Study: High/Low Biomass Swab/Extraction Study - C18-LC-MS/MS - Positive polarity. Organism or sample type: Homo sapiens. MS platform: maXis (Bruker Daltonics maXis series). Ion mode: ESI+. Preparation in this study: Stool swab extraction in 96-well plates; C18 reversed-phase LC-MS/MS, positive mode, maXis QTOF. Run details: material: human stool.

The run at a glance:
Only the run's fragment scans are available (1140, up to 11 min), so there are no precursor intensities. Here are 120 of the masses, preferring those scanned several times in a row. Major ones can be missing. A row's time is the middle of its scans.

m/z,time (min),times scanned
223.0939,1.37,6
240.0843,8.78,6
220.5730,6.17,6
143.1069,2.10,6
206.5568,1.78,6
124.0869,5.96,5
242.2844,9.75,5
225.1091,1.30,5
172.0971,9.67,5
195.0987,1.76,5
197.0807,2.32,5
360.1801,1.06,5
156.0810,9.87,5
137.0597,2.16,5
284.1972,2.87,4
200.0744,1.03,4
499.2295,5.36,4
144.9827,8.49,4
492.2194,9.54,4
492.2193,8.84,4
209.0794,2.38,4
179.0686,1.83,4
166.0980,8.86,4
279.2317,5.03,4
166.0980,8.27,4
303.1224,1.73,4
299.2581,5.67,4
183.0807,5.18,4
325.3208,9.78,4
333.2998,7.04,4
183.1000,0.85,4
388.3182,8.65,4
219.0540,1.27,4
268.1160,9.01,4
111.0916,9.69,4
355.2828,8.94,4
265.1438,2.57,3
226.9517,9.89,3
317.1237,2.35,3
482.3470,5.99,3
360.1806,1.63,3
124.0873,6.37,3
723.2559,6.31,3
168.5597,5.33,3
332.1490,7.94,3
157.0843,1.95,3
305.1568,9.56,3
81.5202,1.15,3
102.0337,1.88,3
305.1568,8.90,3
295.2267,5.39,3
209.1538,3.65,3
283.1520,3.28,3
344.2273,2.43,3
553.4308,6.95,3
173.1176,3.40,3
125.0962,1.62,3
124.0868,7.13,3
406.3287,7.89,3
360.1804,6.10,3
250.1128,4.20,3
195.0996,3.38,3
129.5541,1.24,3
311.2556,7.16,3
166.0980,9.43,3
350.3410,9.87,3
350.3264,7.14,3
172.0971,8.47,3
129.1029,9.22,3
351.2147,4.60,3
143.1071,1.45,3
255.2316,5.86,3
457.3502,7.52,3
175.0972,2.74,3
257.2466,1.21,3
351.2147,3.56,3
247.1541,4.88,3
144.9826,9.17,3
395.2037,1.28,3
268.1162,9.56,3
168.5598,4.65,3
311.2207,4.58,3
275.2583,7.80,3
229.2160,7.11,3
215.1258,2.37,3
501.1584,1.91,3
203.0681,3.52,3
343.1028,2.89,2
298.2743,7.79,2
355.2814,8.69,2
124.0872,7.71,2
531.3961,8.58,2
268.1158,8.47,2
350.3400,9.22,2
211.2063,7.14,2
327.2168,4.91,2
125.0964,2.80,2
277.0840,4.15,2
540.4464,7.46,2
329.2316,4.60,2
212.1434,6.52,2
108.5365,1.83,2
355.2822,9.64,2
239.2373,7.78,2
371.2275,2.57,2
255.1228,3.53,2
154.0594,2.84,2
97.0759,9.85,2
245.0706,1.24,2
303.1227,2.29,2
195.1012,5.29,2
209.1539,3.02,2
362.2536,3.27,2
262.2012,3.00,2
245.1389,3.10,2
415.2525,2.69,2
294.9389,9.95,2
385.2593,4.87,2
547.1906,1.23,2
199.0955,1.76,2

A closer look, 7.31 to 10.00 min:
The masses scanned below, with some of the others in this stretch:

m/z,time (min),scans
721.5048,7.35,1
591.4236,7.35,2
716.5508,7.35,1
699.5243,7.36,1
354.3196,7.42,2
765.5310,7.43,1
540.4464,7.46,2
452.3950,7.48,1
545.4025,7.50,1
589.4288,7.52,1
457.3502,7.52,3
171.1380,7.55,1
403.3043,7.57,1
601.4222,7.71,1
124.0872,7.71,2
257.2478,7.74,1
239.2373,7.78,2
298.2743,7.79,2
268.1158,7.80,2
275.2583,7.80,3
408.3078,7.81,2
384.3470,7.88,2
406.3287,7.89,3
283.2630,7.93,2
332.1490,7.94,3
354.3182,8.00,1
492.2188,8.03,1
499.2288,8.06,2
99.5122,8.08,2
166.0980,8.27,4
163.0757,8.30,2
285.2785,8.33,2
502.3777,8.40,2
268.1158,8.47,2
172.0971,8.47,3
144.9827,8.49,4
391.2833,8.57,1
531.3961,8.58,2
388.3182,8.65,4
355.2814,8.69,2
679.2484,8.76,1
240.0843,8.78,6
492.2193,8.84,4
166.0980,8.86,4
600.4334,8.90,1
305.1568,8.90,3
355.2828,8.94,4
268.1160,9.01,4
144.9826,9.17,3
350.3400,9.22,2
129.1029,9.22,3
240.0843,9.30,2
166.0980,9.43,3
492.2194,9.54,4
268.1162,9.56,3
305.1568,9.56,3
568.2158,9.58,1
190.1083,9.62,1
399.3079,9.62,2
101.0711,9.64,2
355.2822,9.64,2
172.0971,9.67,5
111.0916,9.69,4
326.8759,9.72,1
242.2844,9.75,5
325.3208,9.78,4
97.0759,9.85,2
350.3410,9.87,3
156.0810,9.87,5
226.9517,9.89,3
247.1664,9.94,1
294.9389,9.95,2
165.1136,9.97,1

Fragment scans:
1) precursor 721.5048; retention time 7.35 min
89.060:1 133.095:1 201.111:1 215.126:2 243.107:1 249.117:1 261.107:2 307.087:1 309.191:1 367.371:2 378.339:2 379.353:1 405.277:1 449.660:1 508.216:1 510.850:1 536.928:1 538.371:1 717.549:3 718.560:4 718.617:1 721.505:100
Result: Ion formula probably C36H74NaO12+. This ion alone may not settle the call.

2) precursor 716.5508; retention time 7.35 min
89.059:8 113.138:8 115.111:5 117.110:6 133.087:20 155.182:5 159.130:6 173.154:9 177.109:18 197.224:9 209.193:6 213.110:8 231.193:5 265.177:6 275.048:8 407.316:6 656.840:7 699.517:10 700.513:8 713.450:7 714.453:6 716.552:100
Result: Ion formula probably C36H78NO12+. A better scan would help confirm this.

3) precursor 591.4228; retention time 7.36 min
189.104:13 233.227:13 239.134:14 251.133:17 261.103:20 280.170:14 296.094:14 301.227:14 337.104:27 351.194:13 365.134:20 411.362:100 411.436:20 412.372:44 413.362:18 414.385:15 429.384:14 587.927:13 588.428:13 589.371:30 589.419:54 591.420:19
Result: Ion formula probably C35H59O7+. A better scan would help confirm this. Some main peaks are unassigned, so the spectrum may be mixed.

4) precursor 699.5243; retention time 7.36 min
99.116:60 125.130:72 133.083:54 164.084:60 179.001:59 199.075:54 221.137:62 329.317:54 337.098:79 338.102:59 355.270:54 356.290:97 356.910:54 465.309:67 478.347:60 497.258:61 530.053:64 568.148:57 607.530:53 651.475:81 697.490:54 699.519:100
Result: Ion formula probably C36H75O12+. A better scan would help confirm this. Some main peaks are unassigned, so the spectrum may be mixed.

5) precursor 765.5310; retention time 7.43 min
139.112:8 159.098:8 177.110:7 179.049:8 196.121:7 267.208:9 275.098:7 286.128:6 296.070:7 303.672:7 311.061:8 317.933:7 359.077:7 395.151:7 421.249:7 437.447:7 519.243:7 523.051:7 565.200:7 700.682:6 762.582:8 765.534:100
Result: Ion formula probably C38H78NaO13+. This ion alone may not settle the call.

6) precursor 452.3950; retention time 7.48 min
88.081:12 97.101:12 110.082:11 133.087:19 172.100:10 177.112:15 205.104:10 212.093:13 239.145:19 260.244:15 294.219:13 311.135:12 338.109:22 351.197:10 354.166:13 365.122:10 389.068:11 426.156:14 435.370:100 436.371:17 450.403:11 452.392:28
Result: The ion is C24H54NO6+. A better scan would help confirm this.

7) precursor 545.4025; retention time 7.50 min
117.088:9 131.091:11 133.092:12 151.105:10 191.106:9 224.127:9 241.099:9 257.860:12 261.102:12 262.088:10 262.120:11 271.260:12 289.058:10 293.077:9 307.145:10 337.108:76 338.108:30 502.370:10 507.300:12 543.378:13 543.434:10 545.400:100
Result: Ion formula probably C28H58NaO8+. This ion alone may not settle the call. Some main peaks are unassigned, so the spectrum may be mixed.

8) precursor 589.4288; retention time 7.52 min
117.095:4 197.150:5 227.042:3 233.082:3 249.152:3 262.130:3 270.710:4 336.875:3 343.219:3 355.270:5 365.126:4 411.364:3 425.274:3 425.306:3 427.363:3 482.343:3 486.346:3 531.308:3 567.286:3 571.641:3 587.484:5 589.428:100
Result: Ion formula probably C30H62NaO9+. This ion alone may not settle the call.

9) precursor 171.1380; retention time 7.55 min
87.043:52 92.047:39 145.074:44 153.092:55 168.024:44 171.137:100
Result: Ion formula probably C10H19O2+.

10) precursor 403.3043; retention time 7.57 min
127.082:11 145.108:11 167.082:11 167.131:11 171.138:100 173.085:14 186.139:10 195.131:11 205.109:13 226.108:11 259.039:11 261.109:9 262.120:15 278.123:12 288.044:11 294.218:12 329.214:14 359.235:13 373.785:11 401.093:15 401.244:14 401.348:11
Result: Ion formula probably C22H43O6+. A better scan would help confirm this. Some main peaks are unassigned, so the spectrum may be mixed.

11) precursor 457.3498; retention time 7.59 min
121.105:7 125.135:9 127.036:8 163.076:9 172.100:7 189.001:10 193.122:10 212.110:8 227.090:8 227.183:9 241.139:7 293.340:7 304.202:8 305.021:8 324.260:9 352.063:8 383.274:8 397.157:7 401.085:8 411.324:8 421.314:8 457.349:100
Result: Ion formula probably C24H50NaO6+. This ion alone may not settle the call.

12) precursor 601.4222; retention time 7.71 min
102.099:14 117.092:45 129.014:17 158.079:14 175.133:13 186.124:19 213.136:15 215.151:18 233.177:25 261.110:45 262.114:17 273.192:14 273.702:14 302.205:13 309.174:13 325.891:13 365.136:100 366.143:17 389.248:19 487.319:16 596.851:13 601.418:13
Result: Small ions: 117.092 C6H13O2+.

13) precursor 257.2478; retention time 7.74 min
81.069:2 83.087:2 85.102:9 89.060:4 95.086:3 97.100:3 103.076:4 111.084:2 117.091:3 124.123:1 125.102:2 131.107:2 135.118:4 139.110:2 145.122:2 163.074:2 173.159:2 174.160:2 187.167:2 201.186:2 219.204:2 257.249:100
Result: C16H33O2+; most likely C16H32O2 as [M+H]+. No structure assigned. (p = 1.00). Class: Fatty Acyls.
Peak formulas, by exact mass: 81.069 C6H9+ | 83.087 C6H11+ | 85.102 C6H13+ | 95.086 C7H11+ | 97.100 C7H13+ | 103.076 C5H11O2+ | 117.091 C6H13O2+ | 131.107 C7H15O2+ | 135.118 C10H15+ | 145.122 C8H17O2+ | 201.186 C12H25O2+ (loss of C4H8) | 257.249 C16H33O2+ precursor
Possible structures for C16H32O2 [M+H]+ (probability): Palmitic acid, CCCCCCCCCCCCCCCC(=O)O: 0.29 | Methyl pentadecanoate, CCCCCCCCCCCCCCC(=O)OC: 0.07 | none of these: 0.64

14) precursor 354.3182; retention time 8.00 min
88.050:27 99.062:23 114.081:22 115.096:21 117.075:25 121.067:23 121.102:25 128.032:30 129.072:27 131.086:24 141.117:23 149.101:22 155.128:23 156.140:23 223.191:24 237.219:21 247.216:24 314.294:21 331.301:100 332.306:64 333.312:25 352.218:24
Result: Small ions: 131.086 C10H11+, 121.102 C9H13+.

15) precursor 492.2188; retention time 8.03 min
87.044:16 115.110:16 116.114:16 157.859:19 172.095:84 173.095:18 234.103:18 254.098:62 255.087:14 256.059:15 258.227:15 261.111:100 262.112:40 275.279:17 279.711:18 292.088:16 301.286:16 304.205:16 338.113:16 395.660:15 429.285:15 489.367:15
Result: Small ions: 87.044 C4H7O2+.

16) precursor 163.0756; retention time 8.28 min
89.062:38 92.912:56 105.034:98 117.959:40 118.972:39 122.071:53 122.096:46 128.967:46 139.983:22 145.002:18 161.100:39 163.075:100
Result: C10H11O2+; most likely C10H10O2 as [M+H]+. No structure assigned.

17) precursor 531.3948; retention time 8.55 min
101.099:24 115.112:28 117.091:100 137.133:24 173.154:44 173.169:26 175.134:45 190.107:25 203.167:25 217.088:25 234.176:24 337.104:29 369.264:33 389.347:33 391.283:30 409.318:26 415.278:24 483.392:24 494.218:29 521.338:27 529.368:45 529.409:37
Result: Neutral losses: CH4S to 483.392. Small ions: 137.133 C10H17+.

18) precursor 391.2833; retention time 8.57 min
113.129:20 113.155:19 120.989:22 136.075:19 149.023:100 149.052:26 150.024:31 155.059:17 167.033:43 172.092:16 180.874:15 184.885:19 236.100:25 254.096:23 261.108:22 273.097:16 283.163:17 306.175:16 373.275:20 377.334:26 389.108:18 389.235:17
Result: Ion formula probably C24H39O4+. Some main peaks are unassigned, so the spectrum may be mixed.

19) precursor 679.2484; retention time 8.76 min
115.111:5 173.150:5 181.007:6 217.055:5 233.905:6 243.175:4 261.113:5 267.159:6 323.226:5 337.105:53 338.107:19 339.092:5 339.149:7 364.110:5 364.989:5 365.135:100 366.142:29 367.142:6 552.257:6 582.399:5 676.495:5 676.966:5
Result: No annotation.

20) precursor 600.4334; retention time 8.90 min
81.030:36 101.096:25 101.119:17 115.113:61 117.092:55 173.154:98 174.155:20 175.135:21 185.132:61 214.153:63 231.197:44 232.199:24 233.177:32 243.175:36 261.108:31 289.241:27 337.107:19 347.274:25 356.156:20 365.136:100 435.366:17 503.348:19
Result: Small ions: 117.092 C6H13O2+, 115.113 C7H15O+.

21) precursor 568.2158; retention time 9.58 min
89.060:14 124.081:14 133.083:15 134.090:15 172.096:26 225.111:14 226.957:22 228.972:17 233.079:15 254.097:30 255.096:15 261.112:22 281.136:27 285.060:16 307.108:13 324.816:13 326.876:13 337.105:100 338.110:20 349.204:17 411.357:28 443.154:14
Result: Small ions: 89.060 C4H9O2+.

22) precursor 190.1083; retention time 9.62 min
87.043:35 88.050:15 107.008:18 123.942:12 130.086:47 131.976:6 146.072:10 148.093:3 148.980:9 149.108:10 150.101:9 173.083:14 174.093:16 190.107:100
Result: Ion formula probably C8H16NO4+.

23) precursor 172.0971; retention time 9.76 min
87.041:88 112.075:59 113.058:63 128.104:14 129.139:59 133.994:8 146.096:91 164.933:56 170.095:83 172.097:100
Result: Ion formula probably C8H14NO3+. A better scan would help confirm this.

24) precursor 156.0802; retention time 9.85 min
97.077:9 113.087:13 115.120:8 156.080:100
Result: Ion formula probably C11H10N+. A better scan would help confirm this.

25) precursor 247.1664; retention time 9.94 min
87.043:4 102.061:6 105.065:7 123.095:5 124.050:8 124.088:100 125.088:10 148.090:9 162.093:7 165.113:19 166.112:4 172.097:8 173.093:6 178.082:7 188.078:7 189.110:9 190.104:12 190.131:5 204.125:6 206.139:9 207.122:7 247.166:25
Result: The ion at 124.088 would be the monomer if this is a proton-bound dimer. Small ions: 105.065 C3H9N2O2+. Candidate ion formulas, none certain: C11H23N2O4+ 0.13. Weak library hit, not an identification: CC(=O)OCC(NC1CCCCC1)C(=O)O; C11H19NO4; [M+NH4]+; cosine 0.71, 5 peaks.

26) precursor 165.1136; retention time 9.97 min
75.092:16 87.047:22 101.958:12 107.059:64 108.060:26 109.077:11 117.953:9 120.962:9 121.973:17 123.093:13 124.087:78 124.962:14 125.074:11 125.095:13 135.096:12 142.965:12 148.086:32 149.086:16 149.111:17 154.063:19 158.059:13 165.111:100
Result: Neutral losses: NH3 to 148.086. Candidate ion formulas, none certain: C8H13N4+ 0.85. Assuming C8H13N4+: fragments: 148.086 C8H10N3+, 124.087 C6H10N3+, 123.093 C7H11N2+, 109.077 C6H9N2+, 107.059 C6H7N2+.

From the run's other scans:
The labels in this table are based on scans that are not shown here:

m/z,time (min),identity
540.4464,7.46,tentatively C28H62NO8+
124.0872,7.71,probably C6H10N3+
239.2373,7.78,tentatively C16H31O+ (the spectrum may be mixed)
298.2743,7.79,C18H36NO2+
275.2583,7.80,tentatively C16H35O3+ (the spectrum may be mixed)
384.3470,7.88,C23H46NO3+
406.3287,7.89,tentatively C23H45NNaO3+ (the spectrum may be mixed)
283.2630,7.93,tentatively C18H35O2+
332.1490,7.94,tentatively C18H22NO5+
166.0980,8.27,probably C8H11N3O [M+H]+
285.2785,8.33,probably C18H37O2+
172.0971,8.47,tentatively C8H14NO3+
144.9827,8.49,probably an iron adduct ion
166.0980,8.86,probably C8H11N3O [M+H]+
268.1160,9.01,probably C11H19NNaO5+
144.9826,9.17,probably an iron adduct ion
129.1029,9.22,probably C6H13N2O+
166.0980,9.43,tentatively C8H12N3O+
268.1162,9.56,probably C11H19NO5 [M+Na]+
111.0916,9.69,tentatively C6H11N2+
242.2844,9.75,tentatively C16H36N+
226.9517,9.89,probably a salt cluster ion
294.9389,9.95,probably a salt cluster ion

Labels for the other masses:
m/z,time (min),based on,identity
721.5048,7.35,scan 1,tentatively C36H74NaO12+
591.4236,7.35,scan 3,tentatively C35H59O7+ (the spectrum may be mixed)
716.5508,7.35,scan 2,tentatively C36H78NO12+
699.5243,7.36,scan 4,tentatively C36H75O12+ (the spectrum may be mixed)
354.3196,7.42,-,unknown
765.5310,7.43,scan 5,tentatively C38H78NaO13+
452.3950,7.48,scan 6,probably C24H54NO6+
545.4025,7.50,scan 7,tentatively C28H58NaO8+ (the spectrum may be mixed)
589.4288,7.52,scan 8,tentatively C30H62NaO9+
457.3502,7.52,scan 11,tentatively C24H50NaO6+
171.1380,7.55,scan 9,tentatively C10H19O2+
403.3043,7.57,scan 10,tentatively C22H43O6+ (the spectrum may be mixed)
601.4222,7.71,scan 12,unknown
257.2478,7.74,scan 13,probably C16H32O2 [M+H]+
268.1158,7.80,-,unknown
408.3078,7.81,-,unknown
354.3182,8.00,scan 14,unknown
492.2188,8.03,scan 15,unknown
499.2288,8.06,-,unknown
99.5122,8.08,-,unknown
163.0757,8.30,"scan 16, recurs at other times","probably C10H10O2 [M+H]+ (perhaps background, or a peak's tail)"
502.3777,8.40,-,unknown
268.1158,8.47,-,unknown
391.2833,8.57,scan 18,tentatively C24H39O4+ (the spectrum may be mixed)
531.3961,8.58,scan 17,unknown
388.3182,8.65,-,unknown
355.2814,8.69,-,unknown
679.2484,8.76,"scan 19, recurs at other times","unknown (perhaps background, or a peak's tail)"
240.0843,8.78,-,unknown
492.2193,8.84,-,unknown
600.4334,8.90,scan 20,unknown
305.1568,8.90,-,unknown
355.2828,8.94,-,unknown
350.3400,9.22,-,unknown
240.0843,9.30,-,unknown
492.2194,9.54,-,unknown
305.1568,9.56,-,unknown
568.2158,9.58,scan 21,unknown
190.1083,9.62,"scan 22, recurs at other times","tentatively C8H16NO4+ (perhaps background, or a peak's tail)"
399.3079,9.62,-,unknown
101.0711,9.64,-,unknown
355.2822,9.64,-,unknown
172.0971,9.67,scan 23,tentatively C8H14NO3+
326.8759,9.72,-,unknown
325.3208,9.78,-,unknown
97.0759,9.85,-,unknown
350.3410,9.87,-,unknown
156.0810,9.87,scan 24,tentatively C11H10N+
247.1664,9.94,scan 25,unknown
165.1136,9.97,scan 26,unknown